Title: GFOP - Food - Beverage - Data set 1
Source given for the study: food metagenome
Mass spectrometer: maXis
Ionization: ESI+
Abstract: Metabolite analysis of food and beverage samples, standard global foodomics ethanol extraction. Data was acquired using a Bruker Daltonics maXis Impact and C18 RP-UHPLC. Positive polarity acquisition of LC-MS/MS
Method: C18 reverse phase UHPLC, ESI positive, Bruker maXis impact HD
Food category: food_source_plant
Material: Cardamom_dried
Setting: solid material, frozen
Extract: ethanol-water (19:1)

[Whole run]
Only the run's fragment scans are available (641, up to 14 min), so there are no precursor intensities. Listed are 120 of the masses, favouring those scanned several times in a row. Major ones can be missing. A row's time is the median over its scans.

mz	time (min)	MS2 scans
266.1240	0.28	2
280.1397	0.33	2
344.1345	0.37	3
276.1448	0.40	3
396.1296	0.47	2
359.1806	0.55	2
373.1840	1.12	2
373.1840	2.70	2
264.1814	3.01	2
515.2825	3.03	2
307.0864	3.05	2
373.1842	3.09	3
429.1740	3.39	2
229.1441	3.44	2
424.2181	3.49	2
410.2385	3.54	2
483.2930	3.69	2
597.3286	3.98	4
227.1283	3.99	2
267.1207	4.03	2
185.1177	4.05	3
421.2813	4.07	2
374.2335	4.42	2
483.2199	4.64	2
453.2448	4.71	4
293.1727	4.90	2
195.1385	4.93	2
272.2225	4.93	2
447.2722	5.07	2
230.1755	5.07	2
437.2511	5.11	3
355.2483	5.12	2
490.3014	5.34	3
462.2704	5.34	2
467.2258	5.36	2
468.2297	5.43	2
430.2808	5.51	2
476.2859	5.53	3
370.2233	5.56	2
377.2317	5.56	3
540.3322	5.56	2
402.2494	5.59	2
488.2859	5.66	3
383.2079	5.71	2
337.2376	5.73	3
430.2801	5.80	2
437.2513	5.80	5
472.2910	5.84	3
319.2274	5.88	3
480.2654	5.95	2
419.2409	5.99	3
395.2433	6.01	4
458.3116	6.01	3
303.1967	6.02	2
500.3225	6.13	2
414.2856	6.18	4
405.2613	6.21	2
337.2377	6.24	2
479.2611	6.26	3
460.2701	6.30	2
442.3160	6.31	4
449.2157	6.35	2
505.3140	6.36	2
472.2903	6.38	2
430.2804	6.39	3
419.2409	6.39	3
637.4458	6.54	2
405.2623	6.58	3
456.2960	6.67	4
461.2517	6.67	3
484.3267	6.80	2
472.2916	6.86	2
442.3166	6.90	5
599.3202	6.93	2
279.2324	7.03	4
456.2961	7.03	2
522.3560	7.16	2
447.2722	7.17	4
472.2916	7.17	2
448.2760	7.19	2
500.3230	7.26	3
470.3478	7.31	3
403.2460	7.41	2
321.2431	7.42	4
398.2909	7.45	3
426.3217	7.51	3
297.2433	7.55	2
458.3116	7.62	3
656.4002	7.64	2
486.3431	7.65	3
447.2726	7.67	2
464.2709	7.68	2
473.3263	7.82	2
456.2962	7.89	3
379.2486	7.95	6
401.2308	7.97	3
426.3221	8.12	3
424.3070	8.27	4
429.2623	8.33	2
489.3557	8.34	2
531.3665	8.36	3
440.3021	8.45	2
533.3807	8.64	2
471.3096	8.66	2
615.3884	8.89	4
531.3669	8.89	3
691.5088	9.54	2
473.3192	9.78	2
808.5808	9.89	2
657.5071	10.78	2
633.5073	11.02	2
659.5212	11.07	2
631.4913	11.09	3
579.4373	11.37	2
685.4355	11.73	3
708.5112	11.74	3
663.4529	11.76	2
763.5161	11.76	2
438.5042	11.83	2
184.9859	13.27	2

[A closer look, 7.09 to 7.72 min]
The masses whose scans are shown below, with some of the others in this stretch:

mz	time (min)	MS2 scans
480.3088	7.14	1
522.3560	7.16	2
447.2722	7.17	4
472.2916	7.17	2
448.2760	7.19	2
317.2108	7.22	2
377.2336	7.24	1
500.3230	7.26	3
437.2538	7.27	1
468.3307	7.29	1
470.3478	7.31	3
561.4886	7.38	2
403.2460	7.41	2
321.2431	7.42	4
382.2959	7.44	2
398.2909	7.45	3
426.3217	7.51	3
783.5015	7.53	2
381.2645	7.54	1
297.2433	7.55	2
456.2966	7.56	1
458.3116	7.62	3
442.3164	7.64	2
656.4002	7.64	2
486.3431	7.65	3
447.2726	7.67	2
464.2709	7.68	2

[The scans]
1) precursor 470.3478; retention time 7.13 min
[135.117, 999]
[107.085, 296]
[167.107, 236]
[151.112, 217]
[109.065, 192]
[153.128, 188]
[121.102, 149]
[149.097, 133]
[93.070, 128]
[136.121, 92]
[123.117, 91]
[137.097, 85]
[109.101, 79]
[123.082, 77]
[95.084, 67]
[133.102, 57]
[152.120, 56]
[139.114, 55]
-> Ion C26H48NO6+, likely [M+NH4]+ of C26H44O6; structure open.
Annotated peaks: 93.070: C7H9+ | 107.085: C8H11+ | 109.065: C7H9O+ | 109.101: C8H13+ | 137.097: C9H13O+ | 149.097: C10H13O+ | 167.107: C10H15O2+

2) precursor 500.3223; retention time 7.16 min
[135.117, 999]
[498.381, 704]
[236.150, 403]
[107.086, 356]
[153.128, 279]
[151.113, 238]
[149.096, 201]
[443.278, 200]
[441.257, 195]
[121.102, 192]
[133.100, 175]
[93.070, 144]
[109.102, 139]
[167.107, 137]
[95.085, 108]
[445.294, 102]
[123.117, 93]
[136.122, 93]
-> Small ions: 149.096 C10H13O+, 109.102 C8H13+, 107.086 C8H11+, 95.085 C7H11+, 93.070 C7H9+.

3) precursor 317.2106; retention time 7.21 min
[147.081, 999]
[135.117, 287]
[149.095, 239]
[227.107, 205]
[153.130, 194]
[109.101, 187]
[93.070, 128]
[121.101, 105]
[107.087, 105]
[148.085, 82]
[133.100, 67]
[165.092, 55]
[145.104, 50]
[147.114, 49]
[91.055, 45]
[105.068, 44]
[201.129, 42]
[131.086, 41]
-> Best ion formula, uncertain: C20H29O3+.
Annotated peaks: 91.055: C7H7+ | 93.070: C7H9+ | 109.101: C8H13+ | 131.086: C10H11+ | 147.081: C10H11O+ | 165.092: C10H13O2+ | 201.129: C14H17O+

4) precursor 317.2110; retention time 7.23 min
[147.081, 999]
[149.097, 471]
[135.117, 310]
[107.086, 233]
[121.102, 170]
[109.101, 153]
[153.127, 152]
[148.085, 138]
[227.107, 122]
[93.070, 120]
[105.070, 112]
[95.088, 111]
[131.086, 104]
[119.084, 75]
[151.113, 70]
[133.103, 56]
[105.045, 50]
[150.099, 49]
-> Ion C20H29O3+, likely [M+H]+ of C20H28O3; structure open.
Annotated peaks: 93.070: C7H9+ | 105.070: C8H9+ | 107.086: C8H11+ | 109.101: C8H13+ | 131.086: C10H11+ | 147.081: C10H11O+ | 149.097: C10H13O+
Structure candidates for C20H28O3 [M+H]+, most likely first: Cinerin i, CC=CCC1=C(C)C(OC(=O)C2C(C=C(C)C)C2(C)C)CC1=O 24% | not listed 76%

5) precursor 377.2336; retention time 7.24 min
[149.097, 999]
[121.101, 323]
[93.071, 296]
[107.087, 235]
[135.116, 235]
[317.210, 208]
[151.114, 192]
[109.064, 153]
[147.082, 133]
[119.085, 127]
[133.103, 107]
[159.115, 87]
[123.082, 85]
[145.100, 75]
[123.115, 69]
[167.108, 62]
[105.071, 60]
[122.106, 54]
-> The ion is C22H33O5+.
Annotated peaks: 93.071: C7H9+ | 105.071: C8H9+ | 107.087: C8H11+ | 119.085: C9H11+ | 149.097: C10H13O+ | 167.108: C10H15O2+

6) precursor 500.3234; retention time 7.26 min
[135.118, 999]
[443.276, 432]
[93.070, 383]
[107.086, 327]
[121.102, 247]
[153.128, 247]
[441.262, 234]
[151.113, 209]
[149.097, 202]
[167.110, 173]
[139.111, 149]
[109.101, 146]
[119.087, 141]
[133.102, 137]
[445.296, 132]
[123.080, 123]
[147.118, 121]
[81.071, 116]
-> Small ions: 149.097 C10H13O+, 109.101 C8H13+, 107.086 C8H11+, 93.070 C7H9+, 81.071 C6H9+.

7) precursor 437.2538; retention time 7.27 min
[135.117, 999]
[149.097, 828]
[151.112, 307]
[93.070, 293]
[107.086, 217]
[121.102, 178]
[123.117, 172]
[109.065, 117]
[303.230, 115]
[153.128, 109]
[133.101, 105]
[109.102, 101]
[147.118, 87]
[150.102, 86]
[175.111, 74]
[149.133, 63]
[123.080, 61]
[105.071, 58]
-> Best ion formula, uncertain: C24H37O7+.
Annotated peaks: 93.070: C7H9+ | 105.071: C8H9+ | 107.086: C8H11+ | 109.065: C7H9O+ | 109.102: C8H13+ | 123.080: C8H11O+ | 147.118: C11H15+ | 149.097: C10H13O+ | 149.133: C11H17+

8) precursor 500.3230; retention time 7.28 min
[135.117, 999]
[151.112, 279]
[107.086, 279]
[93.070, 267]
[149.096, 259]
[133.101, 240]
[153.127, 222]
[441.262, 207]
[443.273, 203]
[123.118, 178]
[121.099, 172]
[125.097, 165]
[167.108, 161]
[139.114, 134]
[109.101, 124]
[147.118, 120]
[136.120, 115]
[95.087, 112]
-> Small ions: 167.108 C10H15O2+, 147.118 C11H15+, 125.097 C8H13O+, 107.086 C8H11+, 93.070 C7H9+.

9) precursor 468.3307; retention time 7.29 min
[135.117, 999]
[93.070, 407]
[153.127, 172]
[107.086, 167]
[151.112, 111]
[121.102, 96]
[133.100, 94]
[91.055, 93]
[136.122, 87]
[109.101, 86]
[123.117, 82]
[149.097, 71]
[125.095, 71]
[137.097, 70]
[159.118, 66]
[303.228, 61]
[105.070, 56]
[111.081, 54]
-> Best ion formula, uncertain: C24H47NNaO6+. This ion alone may not settle the call.
Annotated peaks: 91.055: C7H7+ | 93.070: C7H9+ | 105.070: C8H9+ | 107.086: C8H11+ | 109.101: C8H13+ | 111.081: C7H11O+ | 137.097: C9H13O+ | 149.097: C10H13O+ | 159.118: C12H15+

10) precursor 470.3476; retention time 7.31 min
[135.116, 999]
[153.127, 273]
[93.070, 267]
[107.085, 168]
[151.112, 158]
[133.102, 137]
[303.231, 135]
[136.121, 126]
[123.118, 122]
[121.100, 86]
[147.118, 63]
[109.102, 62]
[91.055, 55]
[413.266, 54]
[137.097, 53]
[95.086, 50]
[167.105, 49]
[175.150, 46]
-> Ion C26H48NO6+, likely [M+NH4]+ of C26H44O6; structure open.
Annotated peaks: 91.055: C7H7+ | 93.070: C7H9+ | 95.086: C7H11+ | 107.085: C8H11+ | 109.102: C8H13+ | 137.097: C9H13O+ | 147.118: C11H15+

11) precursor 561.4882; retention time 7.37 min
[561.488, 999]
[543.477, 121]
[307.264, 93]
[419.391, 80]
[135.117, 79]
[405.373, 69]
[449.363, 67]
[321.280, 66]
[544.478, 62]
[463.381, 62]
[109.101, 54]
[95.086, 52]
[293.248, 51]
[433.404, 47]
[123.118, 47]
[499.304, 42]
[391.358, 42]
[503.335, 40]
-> Best ion formula, uncertain: C36H65O4+. Class: Fatty Acyls.
Annotated peaks: 95.086: C7H11+ | 109.101: C8H13+ | 293.248: C19H33O2+ | 307.264: C20H35O2+ | 321.280: C21H37O2+ | 391.358: C26H47O2+ | 405.373: C27H49O2+ | 419.391: C28H51O2+ | 433.404: C29H53O2+ | 449.363: C28H49O4+ | 463.381: C29H51O4+ (C7H14 lost) | 543.477: C36H63O3+ (H2O lost) | 561.488: C36H65O4+ precursor

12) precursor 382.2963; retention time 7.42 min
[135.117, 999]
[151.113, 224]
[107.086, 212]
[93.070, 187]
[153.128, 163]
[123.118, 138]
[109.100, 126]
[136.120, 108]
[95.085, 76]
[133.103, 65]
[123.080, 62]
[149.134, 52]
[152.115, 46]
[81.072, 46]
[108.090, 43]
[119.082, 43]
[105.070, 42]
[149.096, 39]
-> Ion C22H40NO4+, likely [M+NH4]+ of C22H36O4; structure open.
Annotated peaks: 93.070: C7H9+ | 95.085: C7H11+ | 105.070: C8H9+ | 107.086: C8H11+ | 123.080: C8H11O+

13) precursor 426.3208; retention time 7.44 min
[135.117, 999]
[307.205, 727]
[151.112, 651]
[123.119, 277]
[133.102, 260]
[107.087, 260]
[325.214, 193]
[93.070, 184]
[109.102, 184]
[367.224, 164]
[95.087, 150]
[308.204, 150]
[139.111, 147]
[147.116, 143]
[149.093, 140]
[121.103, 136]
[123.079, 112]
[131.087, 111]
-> Best ion formula, uncertain: C24H44NO5+.

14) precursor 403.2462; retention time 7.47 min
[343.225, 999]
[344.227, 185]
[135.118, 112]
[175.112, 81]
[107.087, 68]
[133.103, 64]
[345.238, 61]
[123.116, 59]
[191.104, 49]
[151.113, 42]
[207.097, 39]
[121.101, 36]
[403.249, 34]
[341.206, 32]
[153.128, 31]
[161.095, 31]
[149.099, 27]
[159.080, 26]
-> Ion C22H36NaO5+, likely [M+Na]+ of C22H36O5; structure open. Class: Prenol lipids. This ion alone may not settle the call.
Annotated peaks: 175.112: C12H15O+ | 343.225: C20H32NaO3+ (C2H4O2 lost) | 403.249: C22H36NaO5+ precursor

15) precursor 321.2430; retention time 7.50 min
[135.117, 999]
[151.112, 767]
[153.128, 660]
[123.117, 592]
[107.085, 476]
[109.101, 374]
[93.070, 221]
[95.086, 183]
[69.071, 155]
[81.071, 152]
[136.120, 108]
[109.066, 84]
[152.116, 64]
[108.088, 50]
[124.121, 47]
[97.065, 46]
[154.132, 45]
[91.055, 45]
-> Ion C20H33O3+, likely [M+H]+ of C20H32O3; structure open.
Annotated peaks: 69.071: C5H9+ | 81.071: C6H9+ | 91.055: C7H7+ | 93.070: C7H9+ | 95.086: C7H11+ | 97.065: C6H9O+ | 107.085: C8H11+ | 109.066: C7H9O+ | 109.101: C8H13+

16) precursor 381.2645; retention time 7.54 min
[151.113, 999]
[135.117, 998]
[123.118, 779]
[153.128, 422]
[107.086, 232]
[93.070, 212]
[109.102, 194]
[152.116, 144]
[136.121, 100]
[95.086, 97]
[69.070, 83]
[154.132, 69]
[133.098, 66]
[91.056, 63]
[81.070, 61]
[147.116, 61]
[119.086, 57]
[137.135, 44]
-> Best ion formula, uncertain: C22H37O5+.
Annotated peaks: 69.070: C5H9+ | 81.070: C6H9+ | 91.056: C7H7+ | 93.070: C7H9+ | 95.086: C7H11+ | 107.086: C8H11+ | 109.102: C8H13+ | 119.086: C9H11+

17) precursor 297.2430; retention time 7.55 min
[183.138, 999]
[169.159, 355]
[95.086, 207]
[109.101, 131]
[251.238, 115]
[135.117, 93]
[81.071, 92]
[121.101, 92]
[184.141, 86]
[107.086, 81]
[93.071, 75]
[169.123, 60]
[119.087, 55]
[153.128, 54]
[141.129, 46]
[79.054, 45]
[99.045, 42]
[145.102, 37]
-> The ion is C18H33O3+.
Annotated peaks: 79.054: C6H7+ | 81.071: C6H9+ | 93.071: C7H9+ | 95.086: C7H11+ | 99.045: C5H7O2+ | 107.086: C8H11+ | 109.101: C8H13+ | 119.087: C9H11+ | 169.123: C10H17O2+ | 169.159: C11H21O+ | 183.138: C11H19O2+ | 251.238: C17H31O+ (CH2O2 lost)

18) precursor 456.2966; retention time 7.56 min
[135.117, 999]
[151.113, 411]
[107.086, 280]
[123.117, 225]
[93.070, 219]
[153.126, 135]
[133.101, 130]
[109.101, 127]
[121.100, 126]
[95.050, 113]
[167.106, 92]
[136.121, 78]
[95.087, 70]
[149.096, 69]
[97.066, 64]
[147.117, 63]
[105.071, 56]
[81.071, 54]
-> Ion C24H42NO7+, likely [M+NH4]+ of C24H38O7; structure open.
Annotated peaks: 81.071: C6H9+ | 93.070: C7H9+ | 95.050: C6H7O+ | 97.066: C6H9O+ | 105.071: C8H9+ | 107.086: C8H11+ | 109.101: C8H13+ | 147.117: C11H15+ | 149.096: C10H13O+

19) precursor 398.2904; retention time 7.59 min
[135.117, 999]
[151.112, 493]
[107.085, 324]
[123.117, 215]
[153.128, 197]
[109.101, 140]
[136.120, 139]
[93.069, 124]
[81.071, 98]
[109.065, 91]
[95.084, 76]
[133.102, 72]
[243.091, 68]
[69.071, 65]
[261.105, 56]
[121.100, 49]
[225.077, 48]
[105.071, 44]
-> Comes out with scan 14, and together they fit one molecule, C22H36O5, as [M+Na]+ there and [M+NH4]+ here. The ion is then C22H40NO5+.
Annotated peaks: 69.071: C5H9+ | 81.071: C6H9+ | 105.071: C8H9+ | 107.085: C8H11+ | 109.065: C7H9O+ | 109.101: C8H13+

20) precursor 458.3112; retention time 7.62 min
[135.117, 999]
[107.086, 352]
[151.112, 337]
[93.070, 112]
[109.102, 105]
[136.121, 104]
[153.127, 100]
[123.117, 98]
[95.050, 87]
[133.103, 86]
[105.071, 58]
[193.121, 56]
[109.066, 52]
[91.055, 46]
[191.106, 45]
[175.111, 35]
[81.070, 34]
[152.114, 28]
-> Ion C24H44NO7+, likely [M+NH4]+ of C24H40O7; structure open.
Annotated peaks: 91.055: C7H7+ | 93.070: C7H9+ | 95.050: C6H7O+ | 105.071: C8H9+ | 107.086: C8H11+ | 109.102: C8H13+

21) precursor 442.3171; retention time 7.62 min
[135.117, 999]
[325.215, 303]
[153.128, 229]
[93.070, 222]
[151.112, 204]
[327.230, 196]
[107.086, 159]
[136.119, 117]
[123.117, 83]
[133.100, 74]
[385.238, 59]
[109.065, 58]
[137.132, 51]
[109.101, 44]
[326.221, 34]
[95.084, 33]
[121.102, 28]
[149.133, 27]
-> Ion C24H44NO6+, likely [M+NH4]+ of C24H40O6; structure open. Class: Prenol lipids.
Annotated peaks: 93.070: C7H9+ | 107.086: C8H11+ | 109.065: C7H9O+ | 109.101: C8H13+ | 137.132: C10H17+

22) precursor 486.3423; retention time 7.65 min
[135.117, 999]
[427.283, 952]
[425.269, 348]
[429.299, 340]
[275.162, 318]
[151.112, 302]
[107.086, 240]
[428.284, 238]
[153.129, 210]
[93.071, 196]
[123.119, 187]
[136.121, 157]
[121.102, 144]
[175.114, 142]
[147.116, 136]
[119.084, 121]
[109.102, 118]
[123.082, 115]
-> Ion C26H48NO7+, likely [M+NH4]+ of C26H44O7; structure open. Some main peaks are unassigned, so the spectrum may be mixed.

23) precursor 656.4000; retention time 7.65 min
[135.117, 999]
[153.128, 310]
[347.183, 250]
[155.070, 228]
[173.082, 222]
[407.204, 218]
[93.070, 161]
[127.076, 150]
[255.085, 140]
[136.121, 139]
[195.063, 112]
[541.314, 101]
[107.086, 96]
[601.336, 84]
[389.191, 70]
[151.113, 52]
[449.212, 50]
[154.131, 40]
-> Small ions: 127.076 C7H11O2+, 107.086 C8H11+, 93.070 C7H9+.

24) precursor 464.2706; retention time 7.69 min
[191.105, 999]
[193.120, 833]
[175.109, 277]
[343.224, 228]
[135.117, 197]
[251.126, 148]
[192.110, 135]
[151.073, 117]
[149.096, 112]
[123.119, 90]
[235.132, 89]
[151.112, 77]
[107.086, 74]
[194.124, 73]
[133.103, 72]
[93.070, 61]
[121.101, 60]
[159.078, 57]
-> Small ions: 107.086 C8H11+, 93.070 C7H9+.

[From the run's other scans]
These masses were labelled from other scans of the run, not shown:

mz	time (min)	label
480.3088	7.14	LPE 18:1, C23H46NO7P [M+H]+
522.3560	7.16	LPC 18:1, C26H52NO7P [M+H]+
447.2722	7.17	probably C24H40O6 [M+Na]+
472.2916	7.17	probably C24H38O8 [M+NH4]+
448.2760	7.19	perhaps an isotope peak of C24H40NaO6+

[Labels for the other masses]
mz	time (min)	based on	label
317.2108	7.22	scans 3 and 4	probably C20H28O3 [M+H]+
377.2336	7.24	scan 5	C22H33O5+
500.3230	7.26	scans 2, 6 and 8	unknown
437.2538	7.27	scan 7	tentatively C24H37O7+
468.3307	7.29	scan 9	tentatively C24H47NNaO6+
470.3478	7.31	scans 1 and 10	probably C26H44O6 [M+NH4]+
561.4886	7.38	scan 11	tentatively C36H65O4+
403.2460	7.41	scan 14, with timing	probably [M+Na]+ of the molecule that gives 398.2909 (C22H36O5)
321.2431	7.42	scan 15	probably C20H32O3 [M+H]+
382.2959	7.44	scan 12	probably C22H36O4 [M+NH4]+
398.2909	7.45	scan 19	probably C22H36O5 [M+NH4]+
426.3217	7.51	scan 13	tentatively C24H44NO5+
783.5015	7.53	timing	probably [2M+Na]+ of the molecule that gives 398.2909 (C22H36O5)
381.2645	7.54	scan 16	tentatively C22H37O5+
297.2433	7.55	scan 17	C18H33O3+
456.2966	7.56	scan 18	probably C24H38O7 [M+NH4]+
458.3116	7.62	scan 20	probably C24H40O7 [M+NH4]+
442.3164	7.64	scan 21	probably C24H40O6 [M+NH4]+
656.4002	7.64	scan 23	unknown
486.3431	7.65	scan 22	probably C26H44O7 [M+NH4]+ (the spectrum may be mixed)
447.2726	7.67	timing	probably [M+Na]+ of the molecule that gives 442.3164 (C24H40O6)
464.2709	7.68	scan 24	unknown

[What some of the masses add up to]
- At 7.45 min, 3 masses probably come from one molecule, C22H36O5: 398.2909 [M+NH4]+, 403.2460 [M+Na]+ and 783.5015 [2M+Na]+.
- At 7.64 min, 2 masses probably come from one molecule, C24H40O6: 442.3164 [M+NH4]+ and 447.2726 [M+Na]+.